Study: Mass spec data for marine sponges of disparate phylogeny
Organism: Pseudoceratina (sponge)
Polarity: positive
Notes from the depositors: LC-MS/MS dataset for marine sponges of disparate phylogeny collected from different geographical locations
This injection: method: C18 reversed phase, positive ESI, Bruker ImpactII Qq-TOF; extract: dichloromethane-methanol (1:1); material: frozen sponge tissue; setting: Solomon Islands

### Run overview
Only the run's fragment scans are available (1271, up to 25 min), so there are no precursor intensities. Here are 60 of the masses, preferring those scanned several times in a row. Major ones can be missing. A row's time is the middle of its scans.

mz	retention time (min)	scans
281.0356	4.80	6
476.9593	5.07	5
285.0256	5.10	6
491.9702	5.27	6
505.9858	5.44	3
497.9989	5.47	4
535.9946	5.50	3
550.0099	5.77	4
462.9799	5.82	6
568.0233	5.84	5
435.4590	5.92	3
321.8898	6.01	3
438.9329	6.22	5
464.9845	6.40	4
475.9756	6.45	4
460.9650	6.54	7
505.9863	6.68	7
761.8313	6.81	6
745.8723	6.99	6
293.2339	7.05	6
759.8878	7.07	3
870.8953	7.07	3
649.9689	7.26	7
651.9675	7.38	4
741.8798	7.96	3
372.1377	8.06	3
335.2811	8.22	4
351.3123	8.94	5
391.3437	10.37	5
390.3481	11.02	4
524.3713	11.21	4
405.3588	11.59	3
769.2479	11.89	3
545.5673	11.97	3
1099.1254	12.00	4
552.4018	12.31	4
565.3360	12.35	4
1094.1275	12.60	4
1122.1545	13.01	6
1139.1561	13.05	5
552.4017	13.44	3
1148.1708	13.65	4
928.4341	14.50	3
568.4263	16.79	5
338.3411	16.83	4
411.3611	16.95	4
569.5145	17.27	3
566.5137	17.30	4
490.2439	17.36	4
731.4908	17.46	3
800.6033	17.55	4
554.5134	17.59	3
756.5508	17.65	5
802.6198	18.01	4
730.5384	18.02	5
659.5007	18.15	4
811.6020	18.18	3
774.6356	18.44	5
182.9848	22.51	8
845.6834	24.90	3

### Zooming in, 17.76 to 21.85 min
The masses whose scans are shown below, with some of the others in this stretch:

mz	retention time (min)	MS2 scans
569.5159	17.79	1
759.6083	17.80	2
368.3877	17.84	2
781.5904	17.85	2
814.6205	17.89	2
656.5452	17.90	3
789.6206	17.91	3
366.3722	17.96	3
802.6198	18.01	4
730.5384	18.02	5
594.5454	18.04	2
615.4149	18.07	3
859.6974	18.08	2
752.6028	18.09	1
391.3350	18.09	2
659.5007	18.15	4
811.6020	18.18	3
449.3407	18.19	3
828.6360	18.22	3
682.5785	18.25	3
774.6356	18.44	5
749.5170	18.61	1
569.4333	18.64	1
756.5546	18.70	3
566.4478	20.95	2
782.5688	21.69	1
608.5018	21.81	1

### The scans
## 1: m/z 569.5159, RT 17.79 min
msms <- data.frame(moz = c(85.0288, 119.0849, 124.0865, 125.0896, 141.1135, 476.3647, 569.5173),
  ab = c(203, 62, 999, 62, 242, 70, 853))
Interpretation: Tentative composition C36H65N4O+.
Peak formulas, by exact mass: m/z 569.5173 C36H65N4O+ precursor; m/z 141.1135 C6H13N4+; m/z 124.0865 C6H10N3+; m/z 119.0849 C9H11+

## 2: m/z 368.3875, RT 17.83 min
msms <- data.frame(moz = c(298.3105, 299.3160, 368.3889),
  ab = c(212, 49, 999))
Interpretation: Likely formula C24H49NO ([M+H]+, ion C24H50NO+). Class: Fatty Acyls.
Peak formulas, by exact mass: m/z 368.3889 C24H50NO+ precursor; m/z 298.3105 C19H40NO+ (C5H10 lost)
Possible structures for C24H49NO [M+H]+ (probability): amylamine-C19:0, CCCCCCCCCCCCCCCCCCC(=O)NCCCCC: 13%; CCCCCCCCCCCCCCCCCCC(=O)NCCC(C)C (in silico): 4%; CCCCCCCCCCCCCCCCCCC(=O)NCC(C)CC (in silico): 3%; something else: 80%

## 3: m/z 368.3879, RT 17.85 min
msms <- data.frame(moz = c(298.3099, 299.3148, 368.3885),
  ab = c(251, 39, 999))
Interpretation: Likely formula C24H49NO ([M+H]+, ion C24H50NO+). Class: Fatty Acyls.
Peak formulas, by exact mass: m/z 368.3885 C24H50NO+ precursor; m/z 298.3099 C19H40NO+ (C5H10 lost)
Possible structures for C24H49NO [M+H]+ (probability): amylamine-C19:0, CCCCCCCCCCCCCCCCCCC(=O)NCCCCC: 13%; CCCCCCCCCCCCCCCCCCC(=O)NCCC(C)C (in silico): 4%; CCCCCCCCCCCCCCCCCCC(=O)NCC(C)CC (in silico): 3%; something else: 80%

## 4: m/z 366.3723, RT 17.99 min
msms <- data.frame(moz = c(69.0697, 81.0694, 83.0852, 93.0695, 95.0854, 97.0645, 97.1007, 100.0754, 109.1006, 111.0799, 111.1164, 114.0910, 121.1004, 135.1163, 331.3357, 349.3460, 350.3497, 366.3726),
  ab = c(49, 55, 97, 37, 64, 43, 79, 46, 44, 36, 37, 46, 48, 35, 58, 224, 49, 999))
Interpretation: The ion is C24H48NO+.
Peak formulas, by exact mass: m/z 366.3726 C24H48NO+ precursor; m/z 349.3460 C24H45O+ (NH3 lost); m/z 331.3357 C24H43+ (H2O + NH3 lost); m/z 135.1163 C10H15+; m/z 121.1004 C9H13+; m/z 114.0910 C6H12NO+; m/z 111.1164 C8H15+; m/z 111.0799 C7H11O+; m/z 109.1006 C8H13+; m/z 100.0754 C5H10NO+; m/z 97.1007 C7H13+; m/z 97.0645 C6H9O+; m/z 95.0854 C7H11+; m/z 93.0695 C7H9+; m/z 83.0852 C6H11+; m/z 81.0694 C6H9+; m/z 69.0697 C5H9+

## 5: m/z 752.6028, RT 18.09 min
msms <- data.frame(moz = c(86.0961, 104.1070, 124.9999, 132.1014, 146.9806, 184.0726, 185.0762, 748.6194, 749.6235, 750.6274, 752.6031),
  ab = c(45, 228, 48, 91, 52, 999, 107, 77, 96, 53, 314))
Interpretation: Low-mass fragments fit 104.1070 C5H14NO+. Often a marker: 104.1070 (choline); isomers are possible. Formula candidates: C42H83NNaO8+, score 0.08.

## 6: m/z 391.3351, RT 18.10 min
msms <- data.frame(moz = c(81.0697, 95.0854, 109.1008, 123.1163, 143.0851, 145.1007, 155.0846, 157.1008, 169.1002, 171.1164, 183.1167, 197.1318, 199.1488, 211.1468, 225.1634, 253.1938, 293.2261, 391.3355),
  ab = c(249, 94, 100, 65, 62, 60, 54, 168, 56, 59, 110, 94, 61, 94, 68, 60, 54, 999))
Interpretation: Tentative composition C29H43+. Class: Steroids and steroid derivatives.
Peak formulas, by exact mass: m/z 391.3355 C29H43+ precursor; m/z 293.2261 C22H29+ (C7H14 lost); m/z 253.1938 C19H25+; m/z 225.1634 C17H21+; m/z 211.1468 C16H19+; m/z 199.1488 C15H19+; m/z 197.1318 C15H17+; m/z 183.1167 C14H15+; m/z 171.1164 C13H15+; m/z 169.1002 C13H13+; m/z 157.1008 C12H13+; m/z 155.0846 C12H11+; m/z 145.1007 C11H13+; m/z 143.0851 C11H11+; m/z 123.1163 C9H15+; m/z 109.1008 C8H13+; m/z 95.0854 C7H11+; m/z 81.0697 C6H9+

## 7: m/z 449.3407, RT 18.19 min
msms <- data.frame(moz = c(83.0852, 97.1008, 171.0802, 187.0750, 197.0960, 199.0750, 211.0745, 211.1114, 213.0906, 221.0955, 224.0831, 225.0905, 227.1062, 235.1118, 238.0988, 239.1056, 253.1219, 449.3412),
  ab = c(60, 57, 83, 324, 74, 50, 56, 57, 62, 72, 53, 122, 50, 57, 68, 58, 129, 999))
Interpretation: Likely formula C31H44O2 ([M+H]+, ion C31H45O2+). Class: Prenol lipids.
Peak formulas, by exact mass: m/z 449.3412 C31H45O2+ precursor; m/z 253.1219 C17H17O2+; m/z 239.1056 C16H15O2+; m/z 235.1118 C17H15O+; m/z 227.1062 C15H15O2+; m/z 225.0905 C15H13O2+; m/z 221.0955 C16H13O+; m/z 213.0906 C14H13O2+; m/z 211.1114 C15H15O+; m/z 211.0745 C14H11O2+; m/z 199.0750 C13H11O2+; m/z 197.0960 C14H13O+; m/z 187.0750 C12H11O2+; m/z 171.0802 C12H11O+; m/z 97.1008 C7H13+; m/z 83.0852 C6H11+

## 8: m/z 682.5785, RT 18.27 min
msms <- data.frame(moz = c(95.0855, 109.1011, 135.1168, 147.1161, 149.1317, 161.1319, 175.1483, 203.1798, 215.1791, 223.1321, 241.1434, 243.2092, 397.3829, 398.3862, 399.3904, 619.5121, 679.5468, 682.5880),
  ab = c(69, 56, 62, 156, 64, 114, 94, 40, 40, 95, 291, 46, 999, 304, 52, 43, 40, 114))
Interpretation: Low-mass fragments fit 135.1168 C10H15+, 109.1011 C8H13+, 95.0855 C7H11+. Formula candidates: C44H76NO4+, score 0.42.

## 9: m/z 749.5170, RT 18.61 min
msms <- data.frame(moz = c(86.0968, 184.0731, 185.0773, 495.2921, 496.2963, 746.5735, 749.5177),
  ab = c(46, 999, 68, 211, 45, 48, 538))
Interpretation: Tentatively the lipid SM 37:7;O3 (C42H73N2O7P, [M+H]+).
Peak formulas, by exact mass: m/z 749.5177 C42H74N2O7P+ precursor; m/z 495.2921 C26H44N2O5P+; m/z 184.0731 C5H15NO4P+; m/z 86.0968 C5H12N+

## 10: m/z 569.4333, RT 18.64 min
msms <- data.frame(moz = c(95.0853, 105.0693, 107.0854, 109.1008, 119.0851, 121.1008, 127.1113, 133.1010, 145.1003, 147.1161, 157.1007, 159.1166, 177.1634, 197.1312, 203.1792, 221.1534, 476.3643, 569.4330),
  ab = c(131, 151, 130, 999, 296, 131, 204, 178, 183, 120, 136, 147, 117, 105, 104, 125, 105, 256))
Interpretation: Likely formula C40H56O2 ([M+H]+, ion C40H57O2+). Class: Prenol lipids.
Peak formulas, by exact mass: m/z 569.4330 C40H57O2+ precursor; m/z 221.1534 C14H21O2+; m/z 203.1792 C15H23+; m/z 197.1312 C15H17+; m/z 177.1634 C13H21+; m/z 159.1166 C12H15+; m/z 157.1007 C12H13+; m/z 147.1161 C11H15+; m/z 145.1003 C11H13+; m/z 133.1010 C10H13+; m/z 127.1113 C8H15O+; m/z 121.1008 C9H13+; m/z 119.0851 C9H11+; m/z 109.1008 C8H13+; m/z 107.0854 C8H11+; m/z 105.0693 C8H9+; m/z 95.0853 C7H11+

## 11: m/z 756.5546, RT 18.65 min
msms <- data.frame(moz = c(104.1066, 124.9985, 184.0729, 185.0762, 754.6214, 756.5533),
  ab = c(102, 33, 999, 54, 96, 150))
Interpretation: Fragments are those of a phosphatidylcholine. Mass fits PC 34:3, C42H78NO8P, as [M+H]+.
Peak formulas, by exact mass: m/z 756.5533 C42H79NO8P+ precursor; m/z 184.0729 C5H15NO4P+; m/z 104.1066 C5H14NO+

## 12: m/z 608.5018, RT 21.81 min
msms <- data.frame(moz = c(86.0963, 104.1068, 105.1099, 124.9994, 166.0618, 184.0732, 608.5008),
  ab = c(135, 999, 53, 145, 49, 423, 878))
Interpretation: [M+H]+ of LPC O-25:0, C33H70NO6P.
Peak formulas, by exact mass: m/z 608.5008 C33H71NO6P+ precursor; m/z 166.0618 C5H13NO3P+; m/z 124.9994 C2H6O4P+; m/z 104.1068 C5H14NO+; m/z 86.0963 C5H12N+

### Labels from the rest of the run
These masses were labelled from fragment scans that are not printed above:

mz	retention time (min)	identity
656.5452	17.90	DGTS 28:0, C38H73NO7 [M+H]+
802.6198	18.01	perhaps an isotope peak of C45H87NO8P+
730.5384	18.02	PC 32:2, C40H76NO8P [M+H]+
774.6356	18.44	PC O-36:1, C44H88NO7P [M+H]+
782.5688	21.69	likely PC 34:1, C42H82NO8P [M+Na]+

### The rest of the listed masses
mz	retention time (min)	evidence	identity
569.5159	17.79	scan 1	tentatively C36H65N4O+
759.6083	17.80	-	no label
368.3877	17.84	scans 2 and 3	probably C24H49NO [M+H]+
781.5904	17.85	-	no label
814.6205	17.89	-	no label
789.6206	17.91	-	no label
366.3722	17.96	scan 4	C24H48NO+
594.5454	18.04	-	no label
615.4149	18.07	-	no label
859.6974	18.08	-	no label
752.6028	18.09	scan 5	no label
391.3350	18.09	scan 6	tentatively C29H43+
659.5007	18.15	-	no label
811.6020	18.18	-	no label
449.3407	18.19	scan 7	probably C31H44O2 [M+H]+
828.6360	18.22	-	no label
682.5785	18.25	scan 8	no label
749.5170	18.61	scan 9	tentatively SM 37:7;O3, C42H73N2O7P [M+H]+
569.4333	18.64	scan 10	probably C40H56O2 [M+H]+
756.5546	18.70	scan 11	PC 34:3, C42H78NO8P [M+H]+
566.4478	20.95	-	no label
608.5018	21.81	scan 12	LPC O-25:0, C33H70NO6P [M+H]+